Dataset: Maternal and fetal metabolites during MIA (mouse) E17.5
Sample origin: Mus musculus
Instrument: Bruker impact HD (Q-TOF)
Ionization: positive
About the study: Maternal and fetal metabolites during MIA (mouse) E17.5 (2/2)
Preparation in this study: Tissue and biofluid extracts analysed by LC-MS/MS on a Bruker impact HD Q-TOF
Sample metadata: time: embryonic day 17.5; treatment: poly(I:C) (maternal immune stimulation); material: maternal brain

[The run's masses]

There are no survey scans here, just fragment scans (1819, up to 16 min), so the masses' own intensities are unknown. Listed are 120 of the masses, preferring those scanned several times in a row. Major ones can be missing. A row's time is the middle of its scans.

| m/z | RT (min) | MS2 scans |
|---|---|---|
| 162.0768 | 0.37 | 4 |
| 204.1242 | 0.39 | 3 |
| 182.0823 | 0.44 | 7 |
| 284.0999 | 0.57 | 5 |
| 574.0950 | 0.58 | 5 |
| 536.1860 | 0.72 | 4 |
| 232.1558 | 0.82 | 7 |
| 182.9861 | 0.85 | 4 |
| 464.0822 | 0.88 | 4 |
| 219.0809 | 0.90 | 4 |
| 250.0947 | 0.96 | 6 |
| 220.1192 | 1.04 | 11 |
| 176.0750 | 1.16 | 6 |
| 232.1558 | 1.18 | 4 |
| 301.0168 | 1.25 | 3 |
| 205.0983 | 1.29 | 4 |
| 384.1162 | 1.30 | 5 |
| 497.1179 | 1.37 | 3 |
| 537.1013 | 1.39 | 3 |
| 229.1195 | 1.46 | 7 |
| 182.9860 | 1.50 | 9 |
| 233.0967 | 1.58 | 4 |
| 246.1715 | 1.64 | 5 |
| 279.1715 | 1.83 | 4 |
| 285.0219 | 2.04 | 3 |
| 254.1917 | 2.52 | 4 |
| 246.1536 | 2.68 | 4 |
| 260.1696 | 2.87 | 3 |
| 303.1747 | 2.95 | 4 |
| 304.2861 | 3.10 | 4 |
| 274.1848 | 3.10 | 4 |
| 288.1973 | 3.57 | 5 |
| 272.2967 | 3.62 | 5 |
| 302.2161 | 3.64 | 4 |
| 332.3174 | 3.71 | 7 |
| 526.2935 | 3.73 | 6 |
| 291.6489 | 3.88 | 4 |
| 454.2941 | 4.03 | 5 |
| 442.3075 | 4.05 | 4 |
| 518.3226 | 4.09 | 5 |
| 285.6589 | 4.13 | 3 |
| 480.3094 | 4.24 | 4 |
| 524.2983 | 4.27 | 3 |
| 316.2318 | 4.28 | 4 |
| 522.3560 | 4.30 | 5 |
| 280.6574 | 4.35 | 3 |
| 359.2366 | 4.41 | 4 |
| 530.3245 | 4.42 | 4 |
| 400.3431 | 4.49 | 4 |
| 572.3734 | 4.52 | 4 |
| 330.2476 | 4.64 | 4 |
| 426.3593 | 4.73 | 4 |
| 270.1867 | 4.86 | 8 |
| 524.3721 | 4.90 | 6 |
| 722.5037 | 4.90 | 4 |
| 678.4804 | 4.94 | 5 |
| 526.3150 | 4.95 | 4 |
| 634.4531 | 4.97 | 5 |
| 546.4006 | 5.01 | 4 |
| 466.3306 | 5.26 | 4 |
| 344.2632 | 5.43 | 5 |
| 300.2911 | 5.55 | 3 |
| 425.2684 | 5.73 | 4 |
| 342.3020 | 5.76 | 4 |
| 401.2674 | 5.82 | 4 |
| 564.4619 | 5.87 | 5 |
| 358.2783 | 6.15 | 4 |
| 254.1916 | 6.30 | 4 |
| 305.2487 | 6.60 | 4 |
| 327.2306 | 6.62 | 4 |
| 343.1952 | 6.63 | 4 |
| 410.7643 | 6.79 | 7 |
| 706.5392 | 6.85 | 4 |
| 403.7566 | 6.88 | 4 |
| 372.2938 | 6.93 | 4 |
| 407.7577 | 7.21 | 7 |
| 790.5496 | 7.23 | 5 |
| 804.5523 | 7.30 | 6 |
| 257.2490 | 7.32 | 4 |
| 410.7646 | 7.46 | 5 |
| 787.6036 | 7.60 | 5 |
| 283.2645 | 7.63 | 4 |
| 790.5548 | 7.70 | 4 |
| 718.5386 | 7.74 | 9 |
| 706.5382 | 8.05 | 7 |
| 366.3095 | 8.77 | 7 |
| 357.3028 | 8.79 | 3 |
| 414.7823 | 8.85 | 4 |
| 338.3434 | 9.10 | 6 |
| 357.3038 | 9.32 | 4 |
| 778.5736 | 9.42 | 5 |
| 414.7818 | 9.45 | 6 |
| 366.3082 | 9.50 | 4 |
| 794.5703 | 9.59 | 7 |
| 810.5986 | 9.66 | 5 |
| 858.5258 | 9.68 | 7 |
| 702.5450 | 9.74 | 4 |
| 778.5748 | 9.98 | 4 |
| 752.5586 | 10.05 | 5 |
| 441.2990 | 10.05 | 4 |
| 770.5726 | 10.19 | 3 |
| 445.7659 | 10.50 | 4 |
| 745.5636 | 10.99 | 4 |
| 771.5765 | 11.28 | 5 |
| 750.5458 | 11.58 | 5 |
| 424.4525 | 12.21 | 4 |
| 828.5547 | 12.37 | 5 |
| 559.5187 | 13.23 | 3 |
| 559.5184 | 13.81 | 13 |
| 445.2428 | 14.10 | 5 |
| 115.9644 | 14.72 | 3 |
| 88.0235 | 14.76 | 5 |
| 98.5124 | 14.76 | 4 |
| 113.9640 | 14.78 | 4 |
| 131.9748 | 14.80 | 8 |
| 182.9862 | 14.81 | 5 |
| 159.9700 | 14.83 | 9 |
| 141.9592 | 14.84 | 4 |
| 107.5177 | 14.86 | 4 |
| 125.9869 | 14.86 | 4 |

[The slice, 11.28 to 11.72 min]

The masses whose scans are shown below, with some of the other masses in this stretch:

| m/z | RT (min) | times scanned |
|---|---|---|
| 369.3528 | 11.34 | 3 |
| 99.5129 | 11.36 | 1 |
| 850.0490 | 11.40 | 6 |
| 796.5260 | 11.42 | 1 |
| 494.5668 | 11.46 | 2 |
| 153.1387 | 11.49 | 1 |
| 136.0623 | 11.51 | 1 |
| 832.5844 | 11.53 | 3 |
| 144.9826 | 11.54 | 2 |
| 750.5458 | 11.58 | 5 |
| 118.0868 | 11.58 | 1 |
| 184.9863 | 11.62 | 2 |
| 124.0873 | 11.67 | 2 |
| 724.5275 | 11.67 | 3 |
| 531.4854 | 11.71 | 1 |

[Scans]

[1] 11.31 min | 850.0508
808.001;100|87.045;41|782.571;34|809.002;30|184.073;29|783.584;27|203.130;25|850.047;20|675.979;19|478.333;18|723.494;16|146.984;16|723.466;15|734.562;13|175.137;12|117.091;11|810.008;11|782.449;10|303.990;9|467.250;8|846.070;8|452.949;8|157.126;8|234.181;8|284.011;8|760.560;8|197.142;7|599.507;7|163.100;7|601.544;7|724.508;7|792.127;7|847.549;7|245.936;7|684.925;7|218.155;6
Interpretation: Mass differences fit C3H6 to 808.001. Low-mass fragments fit 87.045 C4H7O2+. Formula: undetermined. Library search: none.

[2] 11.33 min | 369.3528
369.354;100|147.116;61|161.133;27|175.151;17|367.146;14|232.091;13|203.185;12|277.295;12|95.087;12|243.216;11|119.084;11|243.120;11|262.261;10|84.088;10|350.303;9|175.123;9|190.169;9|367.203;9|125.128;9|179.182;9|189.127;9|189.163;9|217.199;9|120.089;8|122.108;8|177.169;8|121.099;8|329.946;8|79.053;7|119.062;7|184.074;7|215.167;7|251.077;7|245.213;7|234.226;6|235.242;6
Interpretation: Tentative composition C27H45+.

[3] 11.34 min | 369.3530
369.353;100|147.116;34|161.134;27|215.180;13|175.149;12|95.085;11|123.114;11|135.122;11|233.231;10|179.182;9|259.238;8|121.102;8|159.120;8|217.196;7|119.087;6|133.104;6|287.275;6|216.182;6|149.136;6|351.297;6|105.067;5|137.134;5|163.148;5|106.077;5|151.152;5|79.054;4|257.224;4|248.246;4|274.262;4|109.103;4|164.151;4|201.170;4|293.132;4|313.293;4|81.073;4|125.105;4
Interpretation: [M+H-H2O]+ of C27H46O; a weak lead is Cholesterol, CC(C)CCCC(C)C1CCC2C3CC=C4CC(O)CCC4(C)C3CCC12C or something close to it.

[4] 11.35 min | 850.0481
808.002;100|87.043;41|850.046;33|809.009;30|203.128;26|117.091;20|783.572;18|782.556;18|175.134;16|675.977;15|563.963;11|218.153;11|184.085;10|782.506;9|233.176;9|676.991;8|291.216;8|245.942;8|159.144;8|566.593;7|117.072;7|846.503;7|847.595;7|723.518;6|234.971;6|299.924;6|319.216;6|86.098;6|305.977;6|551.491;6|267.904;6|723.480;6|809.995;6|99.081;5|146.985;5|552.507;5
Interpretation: Mass differences fit C3H6 to 808.002. Low-mass fragments fit 87.043 C4H7O2+. Formula: undetermined. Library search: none.

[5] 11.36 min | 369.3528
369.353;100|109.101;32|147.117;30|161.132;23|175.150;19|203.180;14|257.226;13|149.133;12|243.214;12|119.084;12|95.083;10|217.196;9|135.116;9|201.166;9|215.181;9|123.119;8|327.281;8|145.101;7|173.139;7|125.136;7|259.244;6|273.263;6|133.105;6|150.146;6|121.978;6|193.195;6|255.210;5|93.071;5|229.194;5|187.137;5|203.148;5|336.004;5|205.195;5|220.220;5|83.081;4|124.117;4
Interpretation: Composition C27H45+; not identified further. Class: Steroids and steroid derivatives.
Peak formulas, by exact mass:
93.071 C7H9+
109.101 C8H13+
135.116 C10H15+
145.101 C11H13+
147.117 C11H15+
149.133 C11H17+
161.132 C12H17+
193.195 C14H25+
203.180 C15H23+
205.195 C15H25+
217.196 C16H25+
229.194 C17H25+
255.210 C19H27+
257.226 C19H29+
259.244 C19H31+
369.353 C27H45+ (precursor)
Possible structures for C27H46O [M+H-H2O]+ (probability):
Cholesterol, CC(C)CCCC(C)C1CCC2C3CC=C4CC(O)CCC4(C)C3CCC12C (0.07)
CC(C)CCCC(C)C1CCC2C3CC(O)C4=CCCCC4(C)C3CCC12C (0.04)
not listed (0.89)

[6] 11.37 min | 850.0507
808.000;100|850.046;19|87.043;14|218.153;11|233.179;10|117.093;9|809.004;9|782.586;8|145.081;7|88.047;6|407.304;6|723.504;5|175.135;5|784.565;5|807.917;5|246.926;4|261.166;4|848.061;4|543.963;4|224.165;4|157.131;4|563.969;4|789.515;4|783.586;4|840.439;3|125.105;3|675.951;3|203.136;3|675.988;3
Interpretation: Mass differences fit C3H6 to 808.000. Low-mass fragments fit 87.043 C4H7O2+. Formula: undetermined. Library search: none.

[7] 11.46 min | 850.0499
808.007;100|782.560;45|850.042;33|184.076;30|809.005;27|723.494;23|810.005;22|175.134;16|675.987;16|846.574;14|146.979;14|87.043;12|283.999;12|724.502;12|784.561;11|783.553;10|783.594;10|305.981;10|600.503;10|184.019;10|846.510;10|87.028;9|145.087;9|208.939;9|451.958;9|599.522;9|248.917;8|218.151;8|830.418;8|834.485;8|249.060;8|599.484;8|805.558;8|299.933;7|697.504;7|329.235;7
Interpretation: Low-mass fragments fit 87.043 C4H7O2+. Formula: undetermined. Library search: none.

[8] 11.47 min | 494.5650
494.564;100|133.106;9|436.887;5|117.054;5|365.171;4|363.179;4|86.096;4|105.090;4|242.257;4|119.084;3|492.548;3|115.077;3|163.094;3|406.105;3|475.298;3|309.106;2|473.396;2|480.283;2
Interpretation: Low-mass fragments fit 117.054 C5H9O3+, 86.096 C5H12N+. Often a marker: 86.096 (leucine or isoleucine immonium); isomers are possible. Formula: undetermined. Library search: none.

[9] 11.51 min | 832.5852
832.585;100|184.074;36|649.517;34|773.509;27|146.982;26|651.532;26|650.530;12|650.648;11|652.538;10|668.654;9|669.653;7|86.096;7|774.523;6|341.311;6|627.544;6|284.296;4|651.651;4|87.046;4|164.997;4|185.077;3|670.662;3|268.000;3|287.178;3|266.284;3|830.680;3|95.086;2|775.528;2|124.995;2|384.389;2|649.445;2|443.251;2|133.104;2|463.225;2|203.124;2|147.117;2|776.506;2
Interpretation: Tentative composition C46H84NNaO8P+. Class: Glycerophospholipids.
Peak formulas, by exact mass:
86.096 C5H12N+
95.086 C7H11+
146.982 C2H5NaO4P+
147.117 C11H15+
266.284 C18H36N+
284.296 C18H38NO+
463.225 C23H37NaO6P+
773.509 C43H75NaO8P+ loss of C3H9N
832.585 C46H84NNaO8P+ (precursor)

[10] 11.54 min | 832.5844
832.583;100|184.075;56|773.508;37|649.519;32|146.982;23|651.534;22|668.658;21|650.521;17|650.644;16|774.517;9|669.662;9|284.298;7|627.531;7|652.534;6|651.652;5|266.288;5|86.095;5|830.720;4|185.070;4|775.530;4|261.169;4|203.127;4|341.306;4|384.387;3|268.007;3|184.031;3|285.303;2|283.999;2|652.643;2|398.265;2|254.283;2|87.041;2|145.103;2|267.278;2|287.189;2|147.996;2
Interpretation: Tentative composition C46H84NNaO8P+. Class: Glycerophospholipids.
Peak formulas, by exact mass:
146.982 C2H5NaO4P+
203.127 C10H19O4+
261.169 C13H25O5+
341.306 C21H41O3+
650.521 C37H74NNaO4P+
652.643 C45H82NO+
773.508 C43H75NaO8P+ loss of C3H9N
774.517 C43H76NaO8P+•
775.530 C43H77NaO8P+ loss of C3H7N
832.583 C46H84NNaO8P+ (precursor)

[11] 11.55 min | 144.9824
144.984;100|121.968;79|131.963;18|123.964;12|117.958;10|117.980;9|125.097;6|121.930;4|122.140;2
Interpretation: Reads as inorganic or metal-containing ion.

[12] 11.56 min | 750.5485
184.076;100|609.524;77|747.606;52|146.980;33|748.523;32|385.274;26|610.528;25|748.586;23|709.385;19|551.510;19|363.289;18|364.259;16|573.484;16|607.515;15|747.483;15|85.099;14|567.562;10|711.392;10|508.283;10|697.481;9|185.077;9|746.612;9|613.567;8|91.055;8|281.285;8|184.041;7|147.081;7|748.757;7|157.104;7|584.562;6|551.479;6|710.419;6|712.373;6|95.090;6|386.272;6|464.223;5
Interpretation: Tentative composition C43H77NO7P+. This scan alone may not settle the call.
Peak formulas, by exact mass:
91.055 C7H7+
147.081 C10H11O+
184.076 C12H10NO+
281.285 C19H37O+
363.289 C23H39O3+
364.259 C18H39NO4P+
508.283 C27H43NO6P+
551.510 C38H65NO+•
573.484 C37H65O4+
609.524 C41H69O3+

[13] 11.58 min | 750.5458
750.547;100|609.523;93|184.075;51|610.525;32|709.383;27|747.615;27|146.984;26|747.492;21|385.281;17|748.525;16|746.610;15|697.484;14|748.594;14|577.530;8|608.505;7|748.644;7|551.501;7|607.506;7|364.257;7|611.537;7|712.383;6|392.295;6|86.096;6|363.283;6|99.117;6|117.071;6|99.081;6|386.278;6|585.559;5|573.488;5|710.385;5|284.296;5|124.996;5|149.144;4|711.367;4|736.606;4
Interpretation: Tentative composition C43H77NO7P+. Class: Glycerophospholipids.
Peak formulas, by exact mass:
86.096 C5H12N+
99.081 C6H11O+
99.117 C7H15+
146.984 C4H4O4P+
184.075 C12H10NO+
284.296 C18H38NO+
551.501 C35H67O4+
573.488 C37H65O4+
585.559 C40H73O2+
609.523 C41H69O3+
611.537 C41H71O3+
750.547 C43H77NO7P+ (precursor)

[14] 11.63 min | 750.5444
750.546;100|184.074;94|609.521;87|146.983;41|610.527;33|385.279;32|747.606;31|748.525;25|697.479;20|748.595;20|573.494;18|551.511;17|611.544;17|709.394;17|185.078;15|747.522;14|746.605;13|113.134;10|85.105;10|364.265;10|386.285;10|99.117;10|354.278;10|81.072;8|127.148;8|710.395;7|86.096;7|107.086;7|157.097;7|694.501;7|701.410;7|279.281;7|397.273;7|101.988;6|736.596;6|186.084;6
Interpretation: Tentative composition C43H77NO7P+.

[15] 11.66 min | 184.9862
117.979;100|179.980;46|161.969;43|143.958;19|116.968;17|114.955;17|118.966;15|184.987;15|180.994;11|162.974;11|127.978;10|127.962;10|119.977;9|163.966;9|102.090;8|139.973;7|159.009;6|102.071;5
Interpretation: Reads as inorganic or metal-containing ion.

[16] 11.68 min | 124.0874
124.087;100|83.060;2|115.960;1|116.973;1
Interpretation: Composition C6H10N3+; not identified further. This scan alone may not settle the call.

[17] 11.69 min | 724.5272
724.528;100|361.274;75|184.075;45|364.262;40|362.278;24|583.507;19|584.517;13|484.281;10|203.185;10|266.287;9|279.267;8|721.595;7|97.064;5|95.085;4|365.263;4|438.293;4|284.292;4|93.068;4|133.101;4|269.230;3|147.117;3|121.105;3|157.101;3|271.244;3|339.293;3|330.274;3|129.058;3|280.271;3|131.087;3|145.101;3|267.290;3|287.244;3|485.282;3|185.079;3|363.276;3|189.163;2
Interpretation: Composition C41H75NO7P+; not identified further. Class: Glycerophospholipids.
Peak formulas, by exact mass:
95.085 C7H11+
97.064 C6H9O+
133.101 C10H13+
147.117 C11H15+
184.075 C12H10NO+
279.267 C19H35O+
361.274 C23H37O3+
484.281 C25H43NO6P+
583.507 C39H67O3+
584.517 C35H71NO3P+
724.528 C41H75NO7P+ (precursor)

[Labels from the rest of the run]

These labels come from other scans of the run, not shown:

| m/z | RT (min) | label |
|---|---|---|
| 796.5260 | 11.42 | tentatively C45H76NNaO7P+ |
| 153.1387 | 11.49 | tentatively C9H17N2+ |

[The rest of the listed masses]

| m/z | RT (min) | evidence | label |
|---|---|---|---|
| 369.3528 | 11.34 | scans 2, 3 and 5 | tentatively Cholesterol or an isomer, C27H46O [M+H-H2O]+ |
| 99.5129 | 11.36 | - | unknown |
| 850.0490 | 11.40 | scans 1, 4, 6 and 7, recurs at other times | unknown (perhaps background, or a peak's tail) |
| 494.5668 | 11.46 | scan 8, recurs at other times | unknown (perhaps background, or a peak's tail) |
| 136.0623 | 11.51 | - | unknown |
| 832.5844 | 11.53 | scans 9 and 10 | tentatively C46H84NNaO8P+ |
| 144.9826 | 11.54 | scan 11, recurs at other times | probably an inorganic or metal-containing ion (perhaps background, or a peak's tail) |
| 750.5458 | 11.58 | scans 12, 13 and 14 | tentatively C43H77NO7P+ |
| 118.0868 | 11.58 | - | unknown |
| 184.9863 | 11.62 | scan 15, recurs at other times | probably an inorganic or metal-containing ion (perhaps background, or a peak's tail) |
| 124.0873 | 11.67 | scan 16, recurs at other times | probably C6H10N3+ (perhaps background, or a peak's tail) |
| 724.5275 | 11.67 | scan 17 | C41H75NO7P+ |
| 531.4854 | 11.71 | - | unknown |